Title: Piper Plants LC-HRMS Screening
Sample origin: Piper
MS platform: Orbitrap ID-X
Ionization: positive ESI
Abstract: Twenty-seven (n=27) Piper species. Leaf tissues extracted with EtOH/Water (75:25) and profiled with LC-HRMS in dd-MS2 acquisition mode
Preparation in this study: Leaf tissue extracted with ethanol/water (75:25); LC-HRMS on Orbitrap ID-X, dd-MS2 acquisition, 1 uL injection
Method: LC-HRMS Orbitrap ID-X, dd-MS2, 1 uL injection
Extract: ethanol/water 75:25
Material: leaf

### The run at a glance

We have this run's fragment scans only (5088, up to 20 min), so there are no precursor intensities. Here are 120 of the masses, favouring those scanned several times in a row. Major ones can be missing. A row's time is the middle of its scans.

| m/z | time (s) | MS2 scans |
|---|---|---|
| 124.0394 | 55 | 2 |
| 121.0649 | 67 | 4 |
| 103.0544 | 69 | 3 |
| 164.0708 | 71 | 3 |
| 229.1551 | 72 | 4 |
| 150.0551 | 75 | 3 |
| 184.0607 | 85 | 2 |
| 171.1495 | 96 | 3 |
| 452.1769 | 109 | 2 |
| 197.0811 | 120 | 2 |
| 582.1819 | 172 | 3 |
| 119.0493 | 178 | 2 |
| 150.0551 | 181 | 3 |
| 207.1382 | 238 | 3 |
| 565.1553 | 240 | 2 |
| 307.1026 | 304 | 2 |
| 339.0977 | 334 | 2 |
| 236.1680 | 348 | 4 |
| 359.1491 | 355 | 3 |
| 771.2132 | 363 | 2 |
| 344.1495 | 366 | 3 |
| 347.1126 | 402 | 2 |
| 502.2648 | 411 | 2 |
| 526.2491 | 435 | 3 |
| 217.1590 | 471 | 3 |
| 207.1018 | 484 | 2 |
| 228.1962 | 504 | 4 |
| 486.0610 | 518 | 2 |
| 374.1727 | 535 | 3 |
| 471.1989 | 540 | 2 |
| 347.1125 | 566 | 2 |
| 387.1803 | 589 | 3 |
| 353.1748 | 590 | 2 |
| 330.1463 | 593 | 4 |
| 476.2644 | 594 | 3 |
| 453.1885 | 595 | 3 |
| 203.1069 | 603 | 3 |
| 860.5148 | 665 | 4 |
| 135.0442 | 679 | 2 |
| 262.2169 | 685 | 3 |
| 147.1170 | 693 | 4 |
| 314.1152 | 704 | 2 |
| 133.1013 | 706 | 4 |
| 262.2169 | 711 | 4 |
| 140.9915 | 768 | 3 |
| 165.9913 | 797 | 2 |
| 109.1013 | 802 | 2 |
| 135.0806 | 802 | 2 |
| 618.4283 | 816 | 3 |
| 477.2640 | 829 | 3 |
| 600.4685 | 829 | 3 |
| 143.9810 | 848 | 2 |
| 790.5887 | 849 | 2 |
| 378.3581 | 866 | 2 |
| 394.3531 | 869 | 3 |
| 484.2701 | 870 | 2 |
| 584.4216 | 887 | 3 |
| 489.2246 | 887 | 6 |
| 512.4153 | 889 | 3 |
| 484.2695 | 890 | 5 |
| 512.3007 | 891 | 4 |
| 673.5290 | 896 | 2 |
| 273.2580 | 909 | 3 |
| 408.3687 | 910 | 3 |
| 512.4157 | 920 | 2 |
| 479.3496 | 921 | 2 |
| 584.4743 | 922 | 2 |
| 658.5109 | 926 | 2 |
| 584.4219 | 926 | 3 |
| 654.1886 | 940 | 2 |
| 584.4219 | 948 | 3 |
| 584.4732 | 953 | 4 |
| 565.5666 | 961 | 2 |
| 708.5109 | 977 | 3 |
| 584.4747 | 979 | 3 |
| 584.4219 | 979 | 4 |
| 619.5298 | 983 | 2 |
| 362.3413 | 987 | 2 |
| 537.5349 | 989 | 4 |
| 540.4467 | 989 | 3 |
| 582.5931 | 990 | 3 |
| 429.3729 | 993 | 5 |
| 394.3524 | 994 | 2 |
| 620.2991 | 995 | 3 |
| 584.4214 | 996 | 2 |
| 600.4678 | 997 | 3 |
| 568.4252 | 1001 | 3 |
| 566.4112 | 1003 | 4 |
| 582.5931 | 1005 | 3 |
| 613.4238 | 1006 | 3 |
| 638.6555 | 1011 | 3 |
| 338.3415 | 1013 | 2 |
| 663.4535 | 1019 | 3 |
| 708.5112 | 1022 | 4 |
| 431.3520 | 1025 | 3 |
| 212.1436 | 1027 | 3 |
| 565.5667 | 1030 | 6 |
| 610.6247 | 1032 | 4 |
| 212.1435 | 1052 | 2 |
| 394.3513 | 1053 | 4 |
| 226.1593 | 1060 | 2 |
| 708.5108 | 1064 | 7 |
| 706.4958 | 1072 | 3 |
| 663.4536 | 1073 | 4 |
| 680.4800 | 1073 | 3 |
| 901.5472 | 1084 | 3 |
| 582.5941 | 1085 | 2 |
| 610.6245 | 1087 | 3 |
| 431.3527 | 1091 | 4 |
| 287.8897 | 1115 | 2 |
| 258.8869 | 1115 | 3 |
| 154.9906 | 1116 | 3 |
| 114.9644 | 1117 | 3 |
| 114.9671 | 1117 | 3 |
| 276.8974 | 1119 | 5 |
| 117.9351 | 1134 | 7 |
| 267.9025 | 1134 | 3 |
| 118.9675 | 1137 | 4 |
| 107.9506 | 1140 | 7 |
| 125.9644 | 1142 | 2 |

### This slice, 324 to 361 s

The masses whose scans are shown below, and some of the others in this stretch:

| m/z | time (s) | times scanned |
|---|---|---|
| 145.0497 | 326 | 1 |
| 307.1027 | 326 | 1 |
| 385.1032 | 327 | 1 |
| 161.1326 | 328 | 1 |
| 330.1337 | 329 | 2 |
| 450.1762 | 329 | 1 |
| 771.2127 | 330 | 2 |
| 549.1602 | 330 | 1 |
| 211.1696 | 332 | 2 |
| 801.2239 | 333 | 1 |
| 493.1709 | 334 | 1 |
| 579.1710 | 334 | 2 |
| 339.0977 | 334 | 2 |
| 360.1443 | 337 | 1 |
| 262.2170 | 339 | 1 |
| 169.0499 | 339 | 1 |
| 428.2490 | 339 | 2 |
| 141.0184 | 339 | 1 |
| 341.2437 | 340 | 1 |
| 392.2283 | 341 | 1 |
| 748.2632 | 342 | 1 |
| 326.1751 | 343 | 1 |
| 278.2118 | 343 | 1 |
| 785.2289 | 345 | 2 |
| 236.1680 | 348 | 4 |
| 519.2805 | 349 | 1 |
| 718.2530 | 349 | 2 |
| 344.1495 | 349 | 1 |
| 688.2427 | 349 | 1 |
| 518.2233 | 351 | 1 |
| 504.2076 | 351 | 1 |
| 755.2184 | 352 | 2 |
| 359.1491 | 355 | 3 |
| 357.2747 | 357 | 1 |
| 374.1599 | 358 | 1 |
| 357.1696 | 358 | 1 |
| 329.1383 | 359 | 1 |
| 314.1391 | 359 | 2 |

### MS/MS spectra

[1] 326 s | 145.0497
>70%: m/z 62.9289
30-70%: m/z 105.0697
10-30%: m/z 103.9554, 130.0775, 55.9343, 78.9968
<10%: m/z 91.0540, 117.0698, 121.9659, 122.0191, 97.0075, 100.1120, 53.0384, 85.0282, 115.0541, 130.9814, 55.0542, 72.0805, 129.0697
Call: Ion formula probably C6H9O4+. May be an in-source fragment. Much of the strong signal is not assigned to this ion.

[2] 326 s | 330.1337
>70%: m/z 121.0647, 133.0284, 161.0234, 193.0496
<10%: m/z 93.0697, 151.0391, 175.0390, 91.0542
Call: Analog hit: feruloyltyramine | COc1cc(C=CC(=O)NCCc2ccc(O)cc2)ccc1O | [M+H]+ | delta +15.9949 | +O. Likely C18H19NO5, observed as [M+H]+. The scaffold is a hypothesis.
Assigned peaks:
m/z 91.0542 C7H7+
m/z 93.0697 C7H9+
m/z 121.0647 C8H9O+
m/z 133.0284 C8H5O2+
m/z 151.0391 C8H7O3+
m/z 161.0234 C9H5O3+
m/z 193.0496 C10H9O4+

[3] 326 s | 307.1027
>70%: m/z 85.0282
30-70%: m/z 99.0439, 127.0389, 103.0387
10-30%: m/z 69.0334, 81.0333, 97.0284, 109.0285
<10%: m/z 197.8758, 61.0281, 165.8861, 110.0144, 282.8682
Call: Ion formula C12H19O9+; adduct and structure open.
Assigned peaks:
m/z 61.0281 C2H5O2+
m/z 69.0334 C4H5O+
m/z 81.0333 C5H5O+
m/z 85.0282 C4H5O2+
m/z 97.0284 C5H5O2+
m/z 99.0439 C5H7O2+
m/z 103.0387 C4H7O3+
m/z 109.0285 C6H5O2+
m/z 127.0389 C6H7O3+

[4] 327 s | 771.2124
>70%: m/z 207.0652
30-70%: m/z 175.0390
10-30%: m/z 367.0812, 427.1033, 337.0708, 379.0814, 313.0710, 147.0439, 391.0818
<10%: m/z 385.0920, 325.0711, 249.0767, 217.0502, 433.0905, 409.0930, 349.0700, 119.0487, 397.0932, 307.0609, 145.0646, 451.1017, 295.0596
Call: Ion formula C37H39O18+; adduct and structure open. Likely class: Flavonoids.
Assigned peaks:
m/z 119.0487 C8H7O+
m/z 145.0646 C10H9O+
m/z 147.0439 C9H7O2+
m/z 175.0390 C10H7O3+
m/z 207.0652 C11H11O4+
m/z 217.0502 C12H9O4+
m/z 307.0609 C18H11O5+
m/z 313.0710 C17H13O6+
m/z 325.0711 C18H13O6+
m/z 337.0708 C19H13O6+
m/z 349.0700 C20H13O6+
m/z 367.0812 C20H15O7+
m/z 379.0814 C21H15O7+
m/z 385.0920 C20H17O8+
m/z 391.0818 C22H15O7+
m/z 427.1033 C22H19O9+
m/z 433.0905 C24H17O8+
m/z 451.1017 C24H19O9+

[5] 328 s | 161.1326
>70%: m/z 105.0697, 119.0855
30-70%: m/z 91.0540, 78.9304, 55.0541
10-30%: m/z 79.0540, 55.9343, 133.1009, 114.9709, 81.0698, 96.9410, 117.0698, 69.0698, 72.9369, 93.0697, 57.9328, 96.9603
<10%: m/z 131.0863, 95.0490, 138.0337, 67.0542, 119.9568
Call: Ion formula C12H17+; adduct and structure open.
Assigned peaks:
m/z 55.0541 C4H7+
m/z 67.0542 C5H7+ loss of C7H10
m/z 69.0698 C5H9+ loss of C7H8
m/z 79.0540 C6H7+ loss of C6H10
m/z 81.0698 C6H9+ loss of C6H8
m/z 91.0540 C7H7+ loss of C5H10
m/z 93.0697 C7H9+ loss of C5H8
m/z 105.0697 C8H9+ loss of C4H8
m/z 117.0698 C9H9+ loss of C3H8
m/z 119.0855 C9H11+ loss of C3H6
m/z 131.0863 C10H11+ loss of C2H6
m/z 133.1009 C10H13+ loss of C2H4

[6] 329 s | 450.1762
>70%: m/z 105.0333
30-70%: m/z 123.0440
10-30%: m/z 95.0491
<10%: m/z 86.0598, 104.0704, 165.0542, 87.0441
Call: Ion formula probably C22H28NO9+.
Assigned peaks:
m/z 95.0491 C6H7O+
m/z 105.0333 C7H5O+
m/z 123.0440 C7H7O2+

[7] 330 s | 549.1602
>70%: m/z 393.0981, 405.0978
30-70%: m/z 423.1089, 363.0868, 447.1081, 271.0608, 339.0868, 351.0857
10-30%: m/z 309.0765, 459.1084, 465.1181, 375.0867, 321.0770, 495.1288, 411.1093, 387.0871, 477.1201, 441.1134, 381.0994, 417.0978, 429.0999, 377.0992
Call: Ion formula C26H29O13+; adduct and structure open. Likely class: Flavonoids.
Assigned peaks:
m/z 271.0608 C15H11O5+
m/z 309.0765 C18H13O5+
m/z 339.0868 C19H15O6+
m/z 351.0857 C20H15O6+
m/z 387.0871 C23H15O6+
m/z 405.0978 C23H17O7+
m/z 417.0978 C24H17O7+
m/z 447.1081 C25H19O8+
m/z 459.1084 C26H19O8+
m/z 465.1181 C25H21O9+
m/z 495.1288 C26H23O10+ loss of 3 H2O

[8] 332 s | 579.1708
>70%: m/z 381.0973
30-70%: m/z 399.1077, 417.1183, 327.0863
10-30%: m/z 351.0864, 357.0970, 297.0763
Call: Likely formula C27H30O14 ([M+H]+, ion C27H31O14+).
Assigned peaks:
m/z 297.0763 C17H13O5+
m/z 327.0863 C18H15O6+
m/z 351.0864 C20H15O6+
m/z 357.0970 C19H17O7+
m/z 381.0973 C21H17O7+
m/z 399.1077 C21H19O8+
m/z 417.1183 C21H21O9+

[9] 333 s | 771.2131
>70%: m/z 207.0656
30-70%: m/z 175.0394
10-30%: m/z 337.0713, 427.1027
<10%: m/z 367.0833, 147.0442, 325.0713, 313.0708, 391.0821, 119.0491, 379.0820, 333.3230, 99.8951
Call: Ion formula C37H39O18+; adduct and structure open.
Assigned peaks:
m/z 119.0491 C8H7O+
m/z 147.0442 C9H7O2+
m/z 175.0394 C10H7O3+
m/z 207.0656 C11H11O4+
m/z 313.0708 C17H13O6+
m/z 325.0713 C18H13O6+
m/z 337.0713 C19H13O6+
m/z 379.0820 C21H15O7+
m/z 391.0821 C22H15O7+
m/z 427.1027 C22H19O9+

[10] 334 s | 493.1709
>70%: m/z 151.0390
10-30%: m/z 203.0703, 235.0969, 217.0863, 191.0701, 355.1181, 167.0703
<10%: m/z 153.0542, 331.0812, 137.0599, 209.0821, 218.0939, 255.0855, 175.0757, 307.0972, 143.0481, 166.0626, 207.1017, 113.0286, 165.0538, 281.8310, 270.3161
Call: Ion formula probably C24H29O11+.
Assigned peaks:
m/z 137.0599 C8H9O2+
m/z 143.0481 C10H7O+
m/z 151.0390 C8H7O3+
m/z 153.0542 C8H9O3+
m/z 167.0703 C9H11O3+
m/z 175.0757 C11H11O2+
m/z 191.0701 C11H11O3+
m/z 203.0703 C12H11O3+
m/z 207.1017 C12H15O3+
m/z 217.0863 C13H13O3+
m/z 235.0969 C13H15O4+
m/z 255.0855 C12H15O6+
m/z 331.0812 C17H15O7+
m/z 355.1181 C20H19O6+

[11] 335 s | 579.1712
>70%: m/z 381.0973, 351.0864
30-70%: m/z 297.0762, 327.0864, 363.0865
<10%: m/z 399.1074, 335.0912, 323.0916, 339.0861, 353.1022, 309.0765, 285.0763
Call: Likely formula C27H30O14 ([M+H]+, ion C27H31O14+).
Assigned peaks:
m/z 297.0762 C17H13O5+
m/z 323.0916 C19H15O5+
m/z 327.0864 C18H15O6+
m/z 335.0912 C20H15O5+
m/z 339.0861 C19H15O6+
m/z 351.0864 C20H15O6+
m/z 353.1022 C20H17O6+
m/z 381.0973 C21H17O7+
m/z 399.1074 C21H19O8+

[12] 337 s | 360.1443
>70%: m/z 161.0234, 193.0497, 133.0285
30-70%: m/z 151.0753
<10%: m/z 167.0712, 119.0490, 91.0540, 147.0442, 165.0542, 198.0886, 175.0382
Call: Ion formula C19H22NO6+; adduct and structure open.
Assigned peaks:
m/z 91.0540 C7H7+
m/z 119.0490 C8H7O+
m/z 133.0285 C8H5O2+
m/z 151.0753 C9H11O2+
m/z 161.0234 C9H5O3+
m/z 193.0497 C10H9O4+

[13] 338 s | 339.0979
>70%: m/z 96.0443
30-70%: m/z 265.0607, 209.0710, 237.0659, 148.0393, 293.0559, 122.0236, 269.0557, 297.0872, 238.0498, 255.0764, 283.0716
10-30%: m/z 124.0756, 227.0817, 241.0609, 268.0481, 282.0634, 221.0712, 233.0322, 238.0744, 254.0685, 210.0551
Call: Likely formula C18H14N2O5 ([M+H]+, ion C18H15N2O5+).
Assigned peaks:
m/z 96.0443 C5H6NO+
m/z 122.0236 C6H4NO2+
m/z 148.0393 C8H6NO2+
m/z 209.0710 C13H9N2O+
m/z 210.0551 C13H8NO2+
m/z 221.0712 C14H9N2O+
m/z 227.0817 C13H11N2O2+
m/z 233.0322 C11H7NO5+•
m/z 237.0659 C14H9N2O2+
m/z 238.0498 C14H8NO3+
m/z 238.0744 C14H10N2O2+•
m/z 241.0609 C13H9N2O3+ loss of C5H6O2
m/z 254.0685 C14H10N2O3+•
m/z 255.0764 C14H11N2O3+ loss of C4H4O2
m/z 265.0607 C15H9N2O3+ loss of C3H6O2
m/z 268.0481 C14H8N2O4+•
m/z 269.0557 C14H9N2O4+ loss of C4H6O
m/z 282.0634 C15H10N2O4+•
m/z 283.0716 C15H11N2O4+ loss of C3H4O
m/z 293.0559 C16H9N2O4+ loss of C2H6O
m/z 297.0872 C16H13N2O4+ loss of C2H2O

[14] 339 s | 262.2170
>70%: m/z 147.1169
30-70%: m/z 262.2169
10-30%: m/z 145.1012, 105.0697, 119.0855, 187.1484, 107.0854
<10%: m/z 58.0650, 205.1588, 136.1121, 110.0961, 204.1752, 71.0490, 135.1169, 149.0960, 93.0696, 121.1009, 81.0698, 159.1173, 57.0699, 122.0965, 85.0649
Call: Ion formula C17H28NO+; adduct and structure open.
Assigned peaks:
m/z 58.0650 C3H8N+
m/z 71.0490 C4H7O+
m/z 93.0696 C7H9+
m/z 105.0697 C8H9+
m/z 107.0854 C8H11+
m/z 110.0961 C7H12N+
m/z 119.0855 C9H11+
m/z 135.1169 C10H15+
m/z 136.1121 C9H14N+
m/z 145.1012 C11H13+
m/z 147.1169 C11H15+
m/z 149.0960 C10H13O+
m/z 187.1484 C14H19+ loss of C3H9NO
m/z 204.1752 C14H22N+ loss of C3H6O
m/z 205.1588 C14H21O+ loss of C3H7N
m/z 262.2169 C17H28NO+ precursor

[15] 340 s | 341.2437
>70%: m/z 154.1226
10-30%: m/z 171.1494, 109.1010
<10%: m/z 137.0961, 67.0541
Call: Likely formula C18H32N2O4 ([M+H]+, ion C18H33N2O4+). Likely class: Fatty Acyls.
Assigned peaks:
m/z 109.1010 C8H13+
m/z 137.0961 C9H13O+
m/z 154.1226 C9H16NO+
m/z 171.1494 C9H19N2O+

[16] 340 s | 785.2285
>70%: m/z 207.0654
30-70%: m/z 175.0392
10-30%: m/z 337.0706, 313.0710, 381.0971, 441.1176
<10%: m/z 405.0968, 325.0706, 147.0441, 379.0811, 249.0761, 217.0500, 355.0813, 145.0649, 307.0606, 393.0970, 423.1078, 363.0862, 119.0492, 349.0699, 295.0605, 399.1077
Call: Likely formula C38H40O18 ([M+H]+, ion C38H41O18+).
Assigned peaks:
m/z 145.0649 C10H9O+
m/z 147.0441 C9H7O2+
m/z 175.0392 C10H7O3+
m/z 207.0654 C11H11O4+
m/z 217.0500 C12H9O4+
m/z 249.0761 C13H13O5+
m/z 307.0606 C18H11O5+
m/z 313.0710 C17H13O6+
m/z 325.0706 C18H13O6+
m/z 337.0706 C19H13O6+
m/z 355.0813 C19H15O7+
m/z 363.0862 C21H15O6+
m/z 379.0811 C21H15O7+
m/z 381.0971 C21H17O7+
m/z 393.0970 C22H17O7+
m/z 405.0968 C23H17O7+
m/z 423.1078 C23H19O8+
m/z 441.1176 C23H21O9+

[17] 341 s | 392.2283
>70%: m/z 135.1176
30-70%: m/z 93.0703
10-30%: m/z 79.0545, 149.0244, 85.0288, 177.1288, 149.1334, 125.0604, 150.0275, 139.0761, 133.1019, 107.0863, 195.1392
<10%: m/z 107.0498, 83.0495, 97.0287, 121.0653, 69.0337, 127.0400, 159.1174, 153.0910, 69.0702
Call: Ion formula probably C18H34NO8+. The call may need more than this one scan.
Assigned peaks:
m/z 69.0337 C4H5O+
m/z 79.0545 C6H7+
m/z 83.0495 C5H7O+
m/z 85.0288 C4H5O2+
m/z 93.0703 C7H9+
m/z 97.0287 C5H5O2+
m/z 107.0498 C7H7O+
m/z 107.0863 C8H11+
m/z 121.0653 C8H9O+
m/z 125.0604 C7H9O2+
m/z 133.1019 C10H13+
m/z 135.1176 C10H15+
m/z 139.0761 C8H11O2+

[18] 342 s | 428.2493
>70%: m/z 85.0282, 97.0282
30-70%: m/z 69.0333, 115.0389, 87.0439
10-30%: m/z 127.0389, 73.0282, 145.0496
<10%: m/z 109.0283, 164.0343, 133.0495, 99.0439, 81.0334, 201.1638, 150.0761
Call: Likely formula C18H34O10 ([M+NH4]+, ion C18H38NO10+).
Assigned peaks:
m/z 69.0333 C4H5O+
m/z 73.0282 C3H5O2+
m/z 81.0334 C5H5O+
m/z 85.0282 C4H5O2+
m/z 87.0439 C4H7O2+
m/z 97.0282 C5H5O2+
m/z 99.0439 C5H7O2+
m/z 109.0283 C6H5O2+
m/z 115.0389 C5H7O3+
m/z 127.0389 C6H7O3+
m/z 133.0495 C5H9O4+
m/z 145.0496 C6H9O4+
m/z 164.0343 C8H6NO3+

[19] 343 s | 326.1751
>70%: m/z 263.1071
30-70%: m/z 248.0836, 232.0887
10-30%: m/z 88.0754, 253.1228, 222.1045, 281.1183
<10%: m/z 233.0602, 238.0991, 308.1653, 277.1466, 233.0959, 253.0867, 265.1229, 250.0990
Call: Ion formula C20H24NO3+; adduct and structure open.
Assigned peaks:
m/z 88.0754 C4H10NO+
m/z 222.1045 C16H14O+•
m/z 232.0887 C17H12O+•
m/z 233.0959 C17H13O+
m/z 248.0836 C17H12O2+•
m/z 253.0867 C16H13O3+ loss of C4H11N
m/z 253.1228 C17H17O2+ loss of C3H7NO
m/z 263.1071 C18H15O2+
m/z 265.1229 C18H17O2+ loss of C2H7NO

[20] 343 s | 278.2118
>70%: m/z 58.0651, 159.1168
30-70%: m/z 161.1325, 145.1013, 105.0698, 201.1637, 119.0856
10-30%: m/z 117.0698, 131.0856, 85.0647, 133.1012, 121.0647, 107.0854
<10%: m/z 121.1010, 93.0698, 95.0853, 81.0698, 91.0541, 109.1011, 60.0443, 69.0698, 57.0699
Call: Ion formula C17H28NO2+; adduct and structure open.
Assigned peaks:
m/z 57.0699 C4H9+
m/z 58.0651 C3H8N+
m/z 60.0443 C2H6NO+
m/z 69.0698 C5H9+
m/z 81.0698 C6H9+
m/z 85.0647 C5H9O+
m/z 91.0541 C7H7+
m/z 93.0698 C7H9+
m/z 95.0853 C7H11+
m/z 105.0698 C8H9+
m/z 107.0854 C8H11+
m/z 109.1011 C8H13+
m/z 117.0698 C9H9+
m/z 119.0856 C9H11+
m/z 121.0647 C8H9O+
m/z 121.1010 C9H13+
m/z 131.0856 C10H11+
m/z 133.1012 C10H13+
m/z 145.1013 C11H13+
m/z 159.1168 C12H15+
m/z 161.1325 C12H17+
m/z 201.1637 C15H21+ loss of C2H7NO2

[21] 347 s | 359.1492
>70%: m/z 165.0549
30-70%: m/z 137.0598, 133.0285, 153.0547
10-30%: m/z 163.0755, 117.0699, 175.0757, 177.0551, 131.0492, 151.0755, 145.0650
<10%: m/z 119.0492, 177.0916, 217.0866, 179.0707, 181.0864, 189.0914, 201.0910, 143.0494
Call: Likely formula C20H22O6 ([M+H]+, ion C20H23O6+).
Assigned peaks:
m/z 117.0699 C9H9+
m/z 119.0492 C8H7O+
m/z 131.0492 C9H7O+
m/z 133.0285 C8H5O2+
m/z 137.0598 C8H9O2+
m/z 145.0650 C10H9O+
m/z 151.0755 C9H11O2+
m/z 153.0547 C8H9O3+
m/z 163.0755 C10H11O2+
m/z 165.0549 C9H9O3+
m/z 175.0757 C11H11O2+
m/z 177.0551 C10H9O3+
m/z 177.0916 C11H13O2+
m/z 179.0707 C10H11O3+
m/z 181.0864 C10H13O3+
m/z 189.0914 C12H13O2+
m/z 201.0910 C13H13O2+
m/z 217.0866 C13H13O3+

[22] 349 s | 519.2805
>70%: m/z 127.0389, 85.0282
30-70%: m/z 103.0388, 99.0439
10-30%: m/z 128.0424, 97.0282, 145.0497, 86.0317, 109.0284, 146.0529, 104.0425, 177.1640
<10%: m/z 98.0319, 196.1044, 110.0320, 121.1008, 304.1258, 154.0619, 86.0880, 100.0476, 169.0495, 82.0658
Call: Ion formula probably C25H43O11+.
Assigned peaks:
m/z 85.0282 C4H5O2+
m/z 97.0282 C5H5O2+
m/z 99.0439 C5H7O2+
m/z 103.0388 C4H7O3+
m/z 109.0284 C6H5O2+
m/z 121.1008 C9H13+
m/z 127.0389 C6H7O3+
m/z 145.0497 C6H9O4+
m/z 169.0495 C8H9O4+
m/z 177.1640 C13H21+

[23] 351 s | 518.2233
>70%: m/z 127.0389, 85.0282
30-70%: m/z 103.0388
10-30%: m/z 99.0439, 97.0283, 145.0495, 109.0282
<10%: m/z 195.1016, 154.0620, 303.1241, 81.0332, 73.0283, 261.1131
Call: Likely formula C23H32O12 ([M+NH4]+, ion C23H36NO12+).
Candidates for C23H32O12 [M+NH4]+, with the chance of each:
C=CCc1cc(OC)c(OC2OC(COC(=O)CC(C)(O)CC(=O)O)C(O)C(O)C2O)c(OC)c1 (in silico), p=0.13
none of these, p=0.87
Assigned peaks:
m/z 81.0332 C5H5O+
m/z 85.0282 C4H5O2+
m/z 97.0283 C5H5O2+
m/z 99.0439 C5H7O2+
m/z 103.0388 C4H7O3+
m/z 109.0282 C6H5O2+
m/z 127.0389 C6H7O3+
m/z 145.0495 C6H9O4+
m/z 195.1016 C11H15O3+

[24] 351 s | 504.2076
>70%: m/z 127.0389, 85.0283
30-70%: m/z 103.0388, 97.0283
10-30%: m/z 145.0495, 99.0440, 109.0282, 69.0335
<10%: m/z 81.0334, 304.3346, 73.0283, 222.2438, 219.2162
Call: Likely formula C22H30O12 ([M+NH4]+, ion C22H34NO12+).
Assigned peaks:
m/z 69.0335 C4H5O+
m/z 73.0283 C3H5O2+
m/z 81.0334 C5H5O+
m/z 85.0283 C4H5O2+
m/z 97.0283 C5H5O2+
m/z 99.0440 C5H7O2+
m/z 103.0388 C4H7O3+
m/z 109.0282 C6H5O2+
m/z 127.0389 C6H7O3+
m/z 145.0495 C6H9O4+

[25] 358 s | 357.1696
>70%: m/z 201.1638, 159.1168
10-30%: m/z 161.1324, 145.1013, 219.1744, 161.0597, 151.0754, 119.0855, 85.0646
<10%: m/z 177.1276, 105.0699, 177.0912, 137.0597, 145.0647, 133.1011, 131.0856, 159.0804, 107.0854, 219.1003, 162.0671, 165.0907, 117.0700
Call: Ion formula probably C21H25O5+.
Assigned peaks:
m/z 85.0646 C5H9O+
m/z 105.0699 C8H9+
m/z 107.0854 C8H11+
m/z 117.0700 C9H9+
m/z 119.0855 C9H11+
m/z 131.0856 C10H11+
m/z 133.1011 C10H13+
m/z 137.0597 C8H9O2+
m/z 145.0647 C10H9O+
m/z 145.1013 C11H13+
m/z 151.0754 C9H11O2+
m/z 159.0804 C11H11O+
m/z 159.1168 C12H15+
m/z 161.0597 C10H9O2+
m/z 161.1324 C12H17+
m/z 165.0907 C10H13O2+
m/z 177.0912 C11H13O2+
m/z 177.1276 C12H17O+
m/z 201.1638 C15H21+

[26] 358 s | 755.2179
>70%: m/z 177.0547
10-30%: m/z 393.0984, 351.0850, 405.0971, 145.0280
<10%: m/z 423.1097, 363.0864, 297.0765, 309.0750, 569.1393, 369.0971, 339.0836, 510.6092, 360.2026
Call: Likely formula C37H38O17 ([M+H]+, ion C37H39O17+).
Assigned peaks:
m/z 145.0280 C9H5O2+
m/z 177.0547 C10H9O3+
m/z 297.0765 C17H13O5+
m/z 309.0750 C18H13O5+
m/z 351.0850 C20H15O6+
m/z 363.0864 C21H15O6+
m/z 369.0971 C20H17O7+
m/z 405.0971 C23H17O7+

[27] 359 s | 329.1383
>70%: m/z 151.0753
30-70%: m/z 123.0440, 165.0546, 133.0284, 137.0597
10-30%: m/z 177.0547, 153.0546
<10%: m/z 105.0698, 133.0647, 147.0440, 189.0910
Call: Ion formula C19H21O5+; adduct and structure open.
Assigned peaks:
m/z 105.0698 C8H9+
m/z 123.0440 C7H7O2+
m/z 133.0284 C8H5O2+
m/z 133.0647 C9H9O+
m/z 137.0597 C8H9O2+
m/z 151.0753 C9H11O2+
m/z 153.0546 C8H9O3+
m/z 165.0546 C9H9O3+
m/z 177.0547 C10H9O3+

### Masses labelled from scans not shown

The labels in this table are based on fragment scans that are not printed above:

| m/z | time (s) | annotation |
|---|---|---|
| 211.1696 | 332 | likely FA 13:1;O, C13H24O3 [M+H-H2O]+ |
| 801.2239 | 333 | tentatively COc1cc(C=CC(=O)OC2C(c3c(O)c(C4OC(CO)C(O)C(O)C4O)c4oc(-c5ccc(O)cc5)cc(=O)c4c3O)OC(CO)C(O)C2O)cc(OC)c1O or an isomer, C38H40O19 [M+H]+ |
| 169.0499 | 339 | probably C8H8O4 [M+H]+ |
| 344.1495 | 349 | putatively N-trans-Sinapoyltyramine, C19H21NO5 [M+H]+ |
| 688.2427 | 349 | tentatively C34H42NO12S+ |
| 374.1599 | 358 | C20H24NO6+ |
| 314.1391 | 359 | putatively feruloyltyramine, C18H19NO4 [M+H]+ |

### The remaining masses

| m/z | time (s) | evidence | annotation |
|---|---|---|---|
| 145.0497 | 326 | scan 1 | tentatively C6H9O4+ (the spectrum may be mixed) |
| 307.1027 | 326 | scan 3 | C12H19O9+ |
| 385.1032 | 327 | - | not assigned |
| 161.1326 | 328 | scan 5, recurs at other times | C12H17+ (perhaps background, or a peak's tail) |
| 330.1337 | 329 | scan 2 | probably C18H19NO5 [M+H]+ |
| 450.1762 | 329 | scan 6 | tentatively C22H28NO9+ |
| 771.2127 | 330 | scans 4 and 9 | C37H39O18+ |
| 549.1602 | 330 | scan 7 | C26H29O13+ |
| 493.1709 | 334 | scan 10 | tentatively C24H29O11+ |
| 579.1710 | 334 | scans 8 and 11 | probably C27H30O14 [M+H]+ |
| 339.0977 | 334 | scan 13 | probably C18H14N2O5 [M+H]+ |
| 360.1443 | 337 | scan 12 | C19H22NO6+ |
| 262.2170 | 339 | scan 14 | C17H28NO+ |
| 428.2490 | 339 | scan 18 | probably C18H34O10 [M+NH4]+ |
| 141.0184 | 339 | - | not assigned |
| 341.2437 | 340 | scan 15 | probably C18H32N2O4 [M+H]+ |
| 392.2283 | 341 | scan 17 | tentatively C18H34NO8+ |
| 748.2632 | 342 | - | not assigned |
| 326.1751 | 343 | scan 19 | C20H24NO3+ |
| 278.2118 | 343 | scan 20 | C17H28NO2+ |
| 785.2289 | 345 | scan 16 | probably C38H40O18 [M+H]+ |
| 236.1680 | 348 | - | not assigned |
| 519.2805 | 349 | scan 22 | tentatively C25H43O11+ |
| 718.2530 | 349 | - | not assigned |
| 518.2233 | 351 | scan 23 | probably C23H32O12 [M+NH4]+ |
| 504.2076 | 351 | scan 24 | probably C22H30O12 [M+NH4]+ |
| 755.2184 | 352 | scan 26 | probably C37H38O17 [M+H]+ |
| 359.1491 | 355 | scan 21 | probably C20H22O6 [M+H]+ |
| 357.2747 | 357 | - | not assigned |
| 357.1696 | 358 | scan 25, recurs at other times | tentatively C21H25O5+ (perhaps background, or a peak's tail) |
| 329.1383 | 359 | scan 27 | C19H21O5+ |